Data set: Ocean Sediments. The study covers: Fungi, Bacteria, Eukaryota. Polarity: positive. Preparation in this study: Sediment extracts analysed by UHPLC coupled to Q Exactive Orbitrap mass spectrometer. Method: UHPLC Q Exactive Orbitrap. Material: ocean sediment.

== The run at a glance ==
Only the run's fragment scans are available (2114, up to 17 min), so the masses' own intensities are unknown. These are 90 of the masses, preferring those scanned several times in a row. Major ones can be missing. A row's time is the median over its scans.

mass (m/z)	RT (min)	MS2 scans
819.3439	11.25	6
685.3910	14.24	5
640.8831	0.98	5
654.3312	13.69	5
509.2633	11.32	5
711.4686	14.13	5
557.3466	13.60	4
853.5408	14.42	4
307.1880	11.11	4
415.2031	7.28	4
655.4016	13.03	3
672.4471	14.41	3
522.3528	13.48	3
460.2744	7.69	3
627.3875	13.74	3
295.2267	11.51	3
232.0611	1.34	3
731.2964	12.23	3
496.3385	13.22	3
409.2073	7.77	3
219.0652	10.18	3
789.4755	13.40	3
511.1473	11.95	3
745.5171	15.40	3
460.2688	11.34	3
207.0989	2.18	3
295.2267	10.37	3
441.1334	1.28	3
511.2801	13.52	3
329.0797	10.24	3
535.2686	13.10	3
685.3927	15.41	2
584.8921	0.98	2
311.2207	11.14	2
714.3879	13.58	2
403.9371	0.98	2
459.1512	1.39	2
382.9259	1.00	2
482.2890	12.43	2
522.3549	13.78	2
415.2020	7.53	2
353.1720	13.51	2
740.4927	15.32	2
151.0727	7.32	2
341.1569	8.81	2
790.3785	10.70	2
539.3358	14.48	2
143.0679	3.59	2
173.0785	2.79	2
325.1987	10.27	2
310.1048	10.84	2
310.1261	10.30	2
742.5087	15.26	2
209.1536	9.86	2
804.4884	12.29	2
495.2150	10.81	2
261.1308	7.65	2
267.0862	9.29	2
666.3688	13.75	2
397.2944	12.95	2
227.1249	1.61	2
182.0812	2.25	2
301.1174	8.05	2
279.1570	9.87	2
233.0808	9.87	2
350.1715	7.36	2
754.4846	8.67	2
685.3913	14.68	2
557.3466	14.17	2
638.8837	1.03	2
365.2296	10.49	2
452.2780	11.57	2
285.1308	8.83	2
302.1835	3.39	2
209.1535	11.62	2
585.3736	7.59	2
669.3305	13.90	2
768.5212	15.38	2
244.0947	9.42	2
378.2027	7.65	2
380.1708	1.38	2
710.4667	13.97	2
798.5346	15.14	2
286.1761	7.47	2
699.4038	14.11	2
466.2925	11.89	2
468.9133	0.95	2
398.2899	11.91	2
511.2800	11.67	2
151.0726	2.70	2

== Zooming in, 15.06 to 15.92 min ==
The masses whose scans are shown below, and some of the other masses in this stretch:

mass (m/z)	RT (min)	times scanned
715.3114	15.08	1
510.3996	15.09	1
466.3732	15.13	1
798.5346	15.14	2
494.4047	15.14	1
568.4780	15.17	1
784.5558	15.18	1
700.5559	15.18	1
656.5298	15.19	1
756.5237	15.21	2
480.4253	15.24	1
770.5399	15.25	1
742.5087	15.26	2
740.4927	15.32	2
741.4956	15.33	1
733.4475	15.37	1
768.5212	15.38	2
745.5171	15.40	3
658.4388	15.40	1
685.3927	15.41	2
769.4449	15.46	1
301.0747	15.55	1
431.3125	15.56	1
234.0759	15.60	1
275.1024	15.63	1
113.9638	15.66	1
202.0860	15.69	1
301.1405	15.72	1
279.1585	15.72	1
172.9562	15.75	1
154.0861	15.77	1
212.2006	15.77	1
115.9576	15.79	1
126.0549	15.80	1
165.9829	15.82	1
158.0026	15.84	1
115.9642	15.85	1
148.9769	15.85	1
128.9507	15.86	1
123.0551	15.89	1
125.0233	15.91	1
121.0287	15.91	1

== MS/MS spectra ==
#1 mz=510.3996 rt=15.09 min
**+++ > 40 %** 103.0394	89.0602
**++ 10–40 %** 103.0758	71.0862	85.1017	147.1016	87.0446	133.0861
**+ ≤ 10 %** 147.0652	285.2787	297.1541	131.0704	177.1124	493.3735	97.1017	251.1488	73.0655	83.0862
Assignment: Likely formula C26H52O8 ([M+NH4]+, ion C26H56NO8+). Estimated probability 0.93.
Peaks: m/z 71.0862 C5H11+; m/z 73.0655 C4H9O+; m/z 83.0862 C6H11+; m/z 85.1017 C6H13+; m/z 87.0446 C4H7O2+; m/z 89.0602 C4H9O2+; m/z 97.1017 C7H13+; m/z 103.0394 C4H7O3+; m/z 103.0758 C5H11O2+; m/z 131.0704 C6H11O3+; m/z 133.0861 C6H13O3+; m/z 147.0652 C6H11O4+; m/z 147.1016 C7H15O3+; m/z 177.1124 C8H17O4+; m/z 251.1488 C11H23O6+; m/z 285.2787 C18H37O2+; m/z 297.1541 C12H25O8+; m/z 493.3735 C26H53O8+ (loss of NH3)
Ranked candidates for C26H52O8 [M+NH4]+: 0.13 CCCCCCCCCCCCCCOCCOCCOCCOCCOCCOCC(=O)O; 0.87 not listed

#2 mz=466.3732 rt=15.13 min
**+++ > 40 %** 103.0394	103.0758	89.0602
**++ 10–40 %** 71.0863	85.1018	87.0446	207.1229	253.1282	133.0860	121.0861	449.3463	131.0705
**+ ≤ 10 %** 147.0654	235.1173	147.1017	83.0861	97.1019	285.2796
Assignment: Tentative composition C24H52NO7+. Estimated probability 0.52.
Peaks: m/z 71.0863 C5H11+; m/z 83.0861 C6H11+; m/z 85.1018 C6H13+; m/z 87.0446 C4H7O2+; m/z 97.1019 C7H13+; m/z 103.0394 C4H7O3+; m/z 103.0758 C5H11O2+; m/z 121.0861 C5H13O3+; m/z 131.0705 C6H11O3+; m/z 147.0654 C6H11O4+; m/z 147.1017 C7H15O3+; m/z 207.1229 C9H19O5+; m/z 235.1173 C10H19O6+; m/z 253.1282 C10H21O7+; m/z 285.2796 C18H37O2+
Ranked candidates for C24H48O7 [M+NH4]+: 0.31 CCCCCCCCCCCCCCOCCOCCOCCOCCOCC(=O)O; 0.69 not listed

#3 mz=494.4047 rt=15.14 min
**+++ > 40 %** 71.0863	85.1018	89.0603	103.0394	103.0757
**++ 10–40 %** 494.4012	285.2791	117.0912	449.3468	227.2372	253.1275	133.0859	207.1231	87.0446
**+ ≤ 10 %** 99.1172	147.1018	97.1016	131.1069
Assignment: Likely formula C26H52O7 ([M+NH4]+, ion C26H56NO7+). Estimated probability 0.99.
Peaks: m/z 71.0863 C5H11+; m/z 85.1018 C6H13+; m/z 87.0446 C4H7O2+; m/z 97.1016 C7H13+; m/z 99.1172 C7H15+; m/z 103.0394 C4H7O3+; m/z 103.0757 C5H11O2+; m/z 117.0912 C6H13O2+; m/z 131.1069 C7H15O2+; m/z 147.1018 C7H15O3+; m/z 207.1231 C9H19O5+; m/z 227.2372 C15H31O+; m/z 285.2791 C18H37O2+; m/z 449.3468 C24H49O7+ (loss of C2H7N); m/z 494.4012 C26H56NO7+ precursor
Ranked candidates for C26H52O7 [M+NH4]+: 0.26 CCCCCCCCCCCCCCCCOCCOCCOCCOCCOCC(=O)O; 0.74 not listed

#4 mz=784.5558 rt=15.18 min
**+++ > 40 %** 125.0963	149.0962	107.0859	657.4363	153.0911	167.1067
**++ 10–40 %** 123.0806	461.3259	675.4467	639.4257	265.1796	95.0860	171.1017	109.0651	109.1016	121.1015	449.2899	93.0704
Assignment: Likely formula C43H74O11 ([M+NH4]+, ion C43H78NO11+). Estimated probability 0.91.
Peaks: m/z 93.0704 C7H9+; m/z 95.0860 C7H11+; m/z 107.0859 C8H11+; m/z 109.0651 C7H9O+; m/z 109.1016 C8H13+; m/z 121.1015 C9H13+; m/z 123.0806 C8H11O+; m/z 125.0963 C8H13O+; m/z 149.0962 C10H13O+; m/z 153.0911 C9H13O2+; m/z 167.1067 C10H15O2+; m/z 171.1017 C9H15O3+; m/z 265.1796 C16H25O3+; m/z 449.2899 C26H41O6+; m/z 461.3259 C28H45O5+

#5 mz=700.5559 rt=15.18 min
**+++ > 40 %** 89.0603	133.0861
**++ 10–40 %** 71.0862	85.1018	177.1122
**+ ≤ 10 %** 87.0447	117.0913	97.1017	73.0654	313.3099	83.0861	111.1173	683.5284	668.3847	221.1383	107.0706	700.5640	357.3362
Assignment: Likely formula C36H74O11 ([M+NH4]+, ion C36H78NO11+). Estimated probability 0.96. Class: Organooxygen compounds.
Peaks: m/z 71.0862 C5H11+; m/z 73.0654 C4H9O+; m/z 83.0861 C6H11+; m/z 85.1018 C6H13+; m/z 87.0447 C4H7O2+; m/z 89.0603 C4H9O2+; m/z 97.1017 C7H13+; m/z 111.1173 C8H15+; m/z 117.0913 C6H13O2+; m/z 133.0861 C6H13O3+; m/z 177.1122 C8H17O4+; m/z 313.3099 C20H41O2+; m/z 700.5640 C36H78NO11+ precursor
Ranked candidates for C36H74O11 [M+NH4]+: 0.50 CCCCCCCCCCCCCCCCOCCOCCOCCOCCOCCOCCOCCOCCOCCOCCO; 0.50 not listed

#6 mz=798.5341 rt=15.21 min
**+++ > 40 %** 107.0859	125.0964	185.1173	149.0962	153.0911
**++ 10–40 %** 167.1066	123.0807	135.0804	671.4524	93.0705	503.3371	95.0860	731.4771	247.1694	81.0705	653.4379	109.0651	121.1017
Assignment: Tentatively COC(=O)C(C)C1OC(CC2CC(OC)C(C)C3(O2)OC(C)(C2CCC(C)(C4OC(C5OC(O)(COC(C)=O)C(C)CC5C)CC4C)O2)CC3C)CCC1C or a related isomer (C43H72O12, [M+NH4]+). Estimated probability 0.52.
Peaks: m/z 81.0705 C6H9+; m/z 93.0705 C7H9+; m/z 95.0860 C7H11+; m/z 107.0859 C8H11+; m/z 109.0651 C7H9O+; m/z 121.1017 C9H13+; m/z 123.0807 C8H11O+; m/z 125.0964 C8H13O+; m/z 135.0804 C9H11O+; m/z 149.0962 C10H13O+; m/z 153.0911 C9H13O2+; m/z 167.1066 C10H15O2+; m/z 185.1173 C10H17O3+; m/z 247.1694 C16H23O2+; m/z 503.3371 C30H47O6+; m/z 671.4524 C40H63O8+; m/z 731.4771 C42H67O10+
Ranked candidates for C43H72O12 [M+NH4]+: 0.27 COC(=O)C(C)C1OC(CC2CC(OC)C(C)C3(O2)OC(C)(C2CCC(C)(C4OC(C5OC(O)(COC(C)=O)C(C)CC5C)CC4C)O2)CC3C)CCC1C; 0.03 COC1CC(CC2CCC(C)C(C(C)C(=O)O)O2)OC2(OC(C)(C3CCC(C)(C4OC(C5OC(COC(C)=O)(OC)C(C)CC5C)CC4C)O3)CC2C)C1C (in silico); 0.70 not listed

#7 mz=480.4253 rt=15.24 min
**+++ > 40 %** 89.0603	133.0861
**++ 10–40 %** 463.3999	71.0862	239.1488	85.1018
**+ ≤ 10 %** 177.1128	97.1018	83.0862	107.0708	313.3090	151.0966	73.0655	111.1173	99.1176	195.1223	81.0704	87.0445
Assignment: Likely formula C26H54O6 ([M+NH4]+, ion C26H58NO6+). Estimated probability 0.98. Class: Organooxygen compounds.
Peaks: m/z 71.0862 C5H11+; m/z 83.0862 C6H11+; m/z 85.1018 C6H13+; m/z 97.1018 C7H13+; m/z 107.0708 C4H11O3+; m/z 151.0966 C6H15O4+; m/z 239.1488 C10H23O6+; m/z 463.3999 C26H55O6+ (loss of NH3)
Ranked candidates for C26H54O6 [M+NH4]+: 0.48 2-[2-[2-[2-(2-hexadecoxyethoxy)ethoxy]ethoxy]ethoxy]ethanol, CCCCCCCCCCCCCCCCOCCOCCOCCOCCOCCO; 0.52 not listed

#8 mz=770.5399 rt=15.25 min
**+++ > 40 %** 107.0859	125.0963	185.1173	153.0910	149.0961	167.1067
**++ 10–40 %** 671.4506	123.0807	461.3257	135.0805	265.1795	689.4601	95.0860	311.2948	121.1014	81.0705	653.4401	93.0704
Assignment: Likely formula C42H72O11 ([M+NH4]+, ion C42H76NO11+). Estimated probability 0.98.
Peaks: m/z 81.0705 C6H9+; m/z 93.0704 C7H9+; m/z 95.0860 C7H11+; m/z 107.0859 C8H11+; m/z 121.1014 C9H13+; m/z 123.0807 C8H11O+; m/z 125.0963 C8H13O+; m/z 135.0805 C9H11O+; m/z 149.0961 C10H13O+; m/z 153.0910 C9H13O2+; m/z 167.1067 C10H15O2+; m/z 185.1173 C10H17O3+; m/z 265.1795 C16H25O3+; m/z 311.2948 C20H39O2+; m/z 461.3257 C28H45O5+

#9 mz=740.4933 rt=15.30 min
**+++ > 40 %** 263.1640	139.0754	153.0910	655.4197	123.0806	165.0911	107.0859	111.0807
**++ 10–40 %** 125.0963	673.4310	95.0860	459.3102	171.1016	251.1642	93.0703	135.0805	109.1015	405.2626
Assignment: Likely formula C40H66O11 ([M+NH4]+, ion C40H70NO11+). Estimated probability 0.89.
Peaks: m/z 93.0703 C7H9+; m/z 95.0860 C7H11+; m/z 107.0859 C8H11+; m/z 109.1015 C8H13+; m/z 111.0807 C7H11O+; m/z 123.0806 C8H11O+; m/z 125.0963 C8H13O+; m/z 135.0805 C9H11O+; m/z 139.0754 C8H11O2+; m/z 153.0910 C9H13O2+; m/z 165.0911 C10H13O2+; m/z 171.1016 C9H15O3+; m/z 251.1642 C15H23O3+; m/z 263.1640 C16H23O3+; m/z 459.3102 C28H43O5+; m/z 655.4197 C39H59O8+; m/z 673.4310 C39H61O9+

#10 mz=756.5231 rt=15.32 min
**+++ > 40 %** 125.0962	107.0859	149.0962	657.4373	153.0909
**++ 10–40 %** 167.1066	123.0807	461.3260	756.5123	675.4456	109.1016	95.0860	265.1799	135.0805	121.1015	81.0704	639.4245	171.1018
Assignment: Tentatively COCC1(O)OC(C2CC(C)C(C3(C)CCC(C4(C)CC(C)C5(OC(CC6CCC(C)C(C(C)C(=O)O)O6)CC(OC)C5C)O4)O3)O2)C(C)CC1C or a related isomer (C41H70O11, [M+NH4]+). Estimated probability 0.52.
Peaks: m/z 81.0704 C6H9+; m/z 95.0860 C7H11+; m/z 107.0859 C8H11+; m/z 109.1016 C8H13+; m/z 121.1015 C9H13+; m/z 123.0807 C8H11O+; m/z 125.0962 C8H13O+; m/z 135.0805 C9H11O+; m/z 149.0962 C10H13O+; m/z 153.0909 C9H13O2+; m/z 167.1066 C10H15O2+; m/z 171.1018 C9H15O3+; m/z 265.1799 C16H25O3+; m/z 461.3260 C28H45O5+; m/z 657.4373 C39H61O8+

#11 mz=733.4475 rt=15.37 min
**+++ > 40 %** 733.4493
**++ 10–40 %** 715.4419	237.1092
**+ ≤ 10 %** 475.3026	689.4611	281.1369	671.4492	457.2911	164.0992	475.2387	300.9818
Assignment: Likely formula C39H66O11 ([M+Na]+, ion C39H66NaO11+). Estimated probability 0.99.
Peaks: m/z 281.1369 C13H22NaO5+; m/z 300.9818 C8H6NaO11+; m/z 475.3026 C26H44NaO6+; m/z 671.4492 C38H64NaO8+ (loss of CH2O3); m/z 689.4611 C38H66NaO9+ (loss of CO2); m/z 715.4419 C39H64NaO10+ (loss of H2O); m/z 733.4493 C39H66NaO11+ precursor
Ranked candidates for C39H66O11 [M+Na]+: 0.19 O-Demethylabierixin, CC(=CC(C)C(=O)O)CCC(O)CC1CC(O)C(C)C2(O1)OC(C)(C1CCC(C)(C3OC(C4OC(O)(CO)C(C)CC4C)CC3C)O1)CC2C; 0.14 CC1CC(C)C(O)(CO)OC1C1CC(C)C(C2(C)CCC(C3(C)CC(C)C4(OC(CC5CCC(C)C(C(C)C(=O)O)O5)CC(O)C4C)O3)O2)O1 (in silico); 0.67 not listed

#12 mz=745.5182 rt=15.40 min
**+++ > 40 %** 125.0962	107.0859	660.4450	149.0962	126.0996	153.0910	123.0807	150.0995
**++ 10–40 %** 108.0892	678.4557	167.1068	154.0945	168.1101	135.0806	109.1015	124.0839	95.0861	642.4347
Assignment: Fragments with one fitting formula: 149.0962 C10H13O+, 135.0806 C9H11O+, 125.0962 C8H13O+, 123.0807 C8H11O+, 109.1015 C8H13+, 107.0859 C8H11+, 95.0861 C7H11+.

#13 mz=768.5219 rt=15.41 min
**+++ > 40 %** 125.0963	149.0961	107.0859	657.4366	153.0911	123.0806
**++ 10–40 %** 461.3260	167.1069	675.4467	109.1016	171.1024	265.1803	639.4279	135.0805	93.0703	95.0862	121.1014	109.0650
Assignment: Fragments with one fitting formula: 171.1024 C9H15O3+, 149.0961 C10H13O+, 135.0805 C9H11O+, 125.0963 C8H13O+, 123.0806 C8H11O+, 121.1014 C9H13+, 109.1016 C8H13+, 109.0650 C7H9O+, 107.0859 C8H11+, 95.0862 C7H11+, 93.0703 C7H9+.

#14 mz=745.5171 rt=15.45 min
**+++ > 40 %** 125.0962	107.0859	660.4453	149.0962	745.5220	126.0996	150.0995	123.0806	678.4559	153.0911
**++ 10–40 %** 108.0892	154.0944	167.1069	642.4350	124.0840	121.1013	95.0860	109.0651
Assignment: Fragments with one fitting formula: 149.0962 C10H13O+, 125.0962 C8H13O+, 123.0806 C8H11O+, 121.1013 C9H13+, 109.0651 C7H9O+, 107.0859 C8H11+, 95.0860 C7H11+.

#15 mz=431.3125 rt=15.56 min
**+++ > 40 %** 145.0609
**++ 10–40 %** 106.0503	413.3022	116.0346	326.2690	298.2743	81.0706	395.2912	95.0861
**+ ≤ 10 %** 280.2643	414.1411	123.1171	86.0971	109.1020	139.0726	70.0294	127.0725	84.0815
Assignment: Likely formula C22H42N2O6 ([M+H]+, ion C22H43N2O6+). Estimated probability 0.95. Class: Carboxylic acids and derivatives.
Peaks: m/z 70.0294 C3H4NO+; m/z 81.0706 C6H9+; m/z 84.0815 C5H10N+; m/z 86.0971 C5H12N+; m/z 95.0861 C7H11+; m/z 106.0503 C3H8NO3+; m/z 109.1020 C8H13+; m/z 116.0346 C4H6NO3+; m/z 123.1171 C9H15+; m/z 139.0726 C3H11N2O4+; m/z 145.0609 C5H9N2O3+; m/z 280.2643 C18H34NO+; m/z 298.2743 C18H36NO2+; m/z 326.2690 C19H36NO3+; m/z 395.2912 C22H39N2O4+ (loss of 2 H2O); m/z 413.3022 C22H41N2O5+ (loss of H2O)

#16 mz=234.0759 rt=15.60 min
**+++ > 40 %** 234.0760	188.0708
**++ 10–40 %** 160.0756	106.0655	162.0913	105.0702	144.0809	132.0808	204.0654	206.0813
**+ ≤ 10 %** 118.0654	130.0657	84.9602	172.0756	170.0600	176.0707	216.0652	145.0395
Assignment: Ion formula C12H12NO4+; adduct and structure open. Estimated probability 1.00.
Peaks: m/z 105.0702 C8H9+; m/z 106.0655 C7H8N+; m/z 118.0654 C8H8N+; m/z 130.0657 C9H8N+; m/z 132.0808 C9H10N+; m/z 144.0809 C10H10N+ (loss of C2H2O4); m/z 160.0756 C10H10NO+ (loss of C2H2O3); m/z 162.0913 C10H12NO+ (loss of C2O3); m/z 170.0600 C11H8NO+ (loss of CH2O2 + H2O); m/z 172.0756 C11H10NO+ (loss of CH2O3); m/z 176.0707 C10H10NO2+ (loss of C2H2O2); m/z 188.0708 C11H10NO2+ (loss of CH2O2); m/z 204.0654 C11H10NO3+ (loss of CH2O); m/z 206.0813 C11H12NO3+ (loss of CO); m/z 216.0652 C12H10NO3+ (loss of H2O); m/z 234.0760 C12H12NO4+ precursor

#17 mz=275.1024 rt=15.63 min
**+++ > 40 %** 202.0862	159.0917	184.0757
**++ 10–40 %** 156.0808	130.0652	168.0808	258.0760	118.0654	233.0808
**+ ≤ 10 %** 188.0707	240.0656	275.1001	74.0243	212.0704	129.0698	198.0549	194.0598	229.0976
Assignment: Formula only (level 4): C14H14N2O4, [M+H]+.
Peaks: m/z 74.0243 C2H4NO2+; m/z 118.0654 C8H8N+; m/z 129.0698 C10H9+; m/z 130.0652 C9H8N+; m/z 156.0808 C11H10N+; m/z 159.0917 C10H11N2+; m/z 168.0808 C12H10N+; m/z 184.0757 C12H10NO+ (loss of C2H5NO3); m/z 188.0707 C11H10NO2+ (loss of C3H5NO2); m/z 194.0598 C13H8NO+; m/z 198.0549 C12H8NO2+ (loss of C2H7NO2); m/z 202.0862 C12H12NO2+ (loss of C2H3NO2); m/z 212.0704 C13H10NO2+ (loss of CH5NO2); m/z 233.0808 C13H13O4+ (loss of CH2N2); m/z 240.0656 C14H10NO3+ (loss of H2O + NH3); m/z 258.0760 C14H12NO4+ (loss of NH3); m/z 275.1001 C14H15N2O4+ precursor

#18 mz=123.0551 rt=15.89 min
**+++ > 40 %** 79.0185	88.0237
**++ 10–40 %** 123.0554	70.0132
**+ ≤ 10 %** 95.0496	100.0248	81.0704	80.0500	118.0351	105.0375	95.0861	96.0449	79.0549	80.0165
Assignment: Likely formula C6H6N2O ([M+H]+, ion C6H7N2O+). Estimated probability 0.93. Class: Pyridines and derivatives.
Peaks: m/z 79.0185 C5H3O+ (loss of CH4N2); m/z 80.0500 C5H6N+ (loss of HNCO); m/z 123.0554 C6H7N2O+ precursor
Ranked candidates for C6H6N2O [M+H]+: 0.40 Nicotinamide, NC(=O)c1cccnc1; 0.60 not listed

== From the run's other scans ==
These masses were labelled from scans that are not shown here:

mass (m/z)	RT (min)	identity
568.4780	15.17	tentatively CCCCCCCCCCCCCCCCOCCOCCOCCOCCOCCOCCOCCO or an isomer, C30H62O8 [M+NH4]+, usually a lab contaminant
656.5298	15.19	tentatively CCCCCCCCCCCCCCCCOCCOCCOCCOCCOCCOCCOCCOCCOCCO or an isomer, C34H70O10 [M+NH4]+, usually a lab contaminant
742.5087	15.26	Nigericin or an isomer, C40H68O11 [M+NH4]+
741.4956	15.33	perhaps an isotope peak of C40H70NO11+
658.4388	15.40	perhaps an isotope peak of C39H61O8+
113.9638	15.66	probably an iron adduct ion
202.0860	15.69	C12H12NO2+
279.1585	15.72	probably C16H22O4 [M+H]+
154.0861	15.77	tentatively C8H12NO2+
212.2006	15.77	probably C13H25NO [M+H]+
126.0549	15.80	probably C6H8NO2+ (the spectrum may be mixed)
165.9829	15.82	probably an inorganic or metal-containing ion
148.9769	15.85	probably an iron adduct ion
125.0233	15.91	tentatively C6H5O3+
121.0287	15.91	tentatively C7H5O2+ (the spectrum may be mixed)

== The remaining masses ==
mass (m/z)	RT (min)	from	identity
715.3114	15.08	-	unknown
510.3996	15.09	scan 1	probably C26H52O8 [M+NH4]+
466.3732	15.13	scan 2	tentatively C24H52NO7+
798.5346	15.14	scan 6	tentatively COC(=O)C(C)C1OC(CC2CC(OC)C(C)C3(O2)OC(C)(C2CCC(C)(C4OC(C5OC(O)(COC(C)=O)C(C)CC5C)CC4C)O2)CC3C)CCC1C or an isomer, C43H72O12 [M+NH4]+
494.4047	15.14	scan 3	probably C26H52O7 [M+NH4]+
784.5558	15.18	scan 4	probably C43H74O11 [M+NH4]+
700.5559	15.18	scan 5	probably C36H74O11 [M+NH4]+, in a PEG-type series, so probably a contaminant
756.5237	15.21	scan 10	tentatively COCC1(O)OC(C2CC(C)C(C3(C)CCC(C4(C)CC(C)C5(OC(CC6CCC(C)C(C(C)C(=O)O)O6)CC(OC)C5C)O4)O3)O2)C(C)CC1C or an isomer, C41H70O11 [M+NH4]+
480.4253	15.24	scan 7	probably C26H54O6 [M+NH4]+, in a PEG-type series, so probably a contaminant
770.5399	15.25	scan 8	probably C42H72O11 [M+NH4]+
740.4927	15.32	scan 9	probably C40H66O11 [M+NH4]+
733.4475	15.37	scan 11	probably C39H66O11 [M+Na]+
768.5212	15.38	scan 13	unknown
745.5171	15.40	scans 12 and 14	unknown
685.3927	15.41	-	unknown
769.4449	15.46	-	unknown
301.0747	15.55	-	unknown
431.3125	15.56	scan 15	probably C22H42N2O6 [M+H]+
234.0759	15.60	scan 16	C12H12NO4+
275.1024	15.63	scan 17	probably C14H14N2O4 [M+H]+
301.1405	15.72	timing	probably [M+Na]+ of the molecule that gives 279.1585 (C16H22O4)
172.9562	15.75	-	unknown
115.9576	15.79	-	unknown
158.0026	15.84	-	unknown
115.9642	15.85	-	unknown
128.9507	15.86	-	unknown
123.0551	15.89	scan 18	probably C6H6N2O [M+H]+

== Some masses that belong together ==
- At 15.72 min, 2 masses probably come from one molecule, C16H22O4: 279.1585 [M+H]+ and 301.1405 [M+Na]+.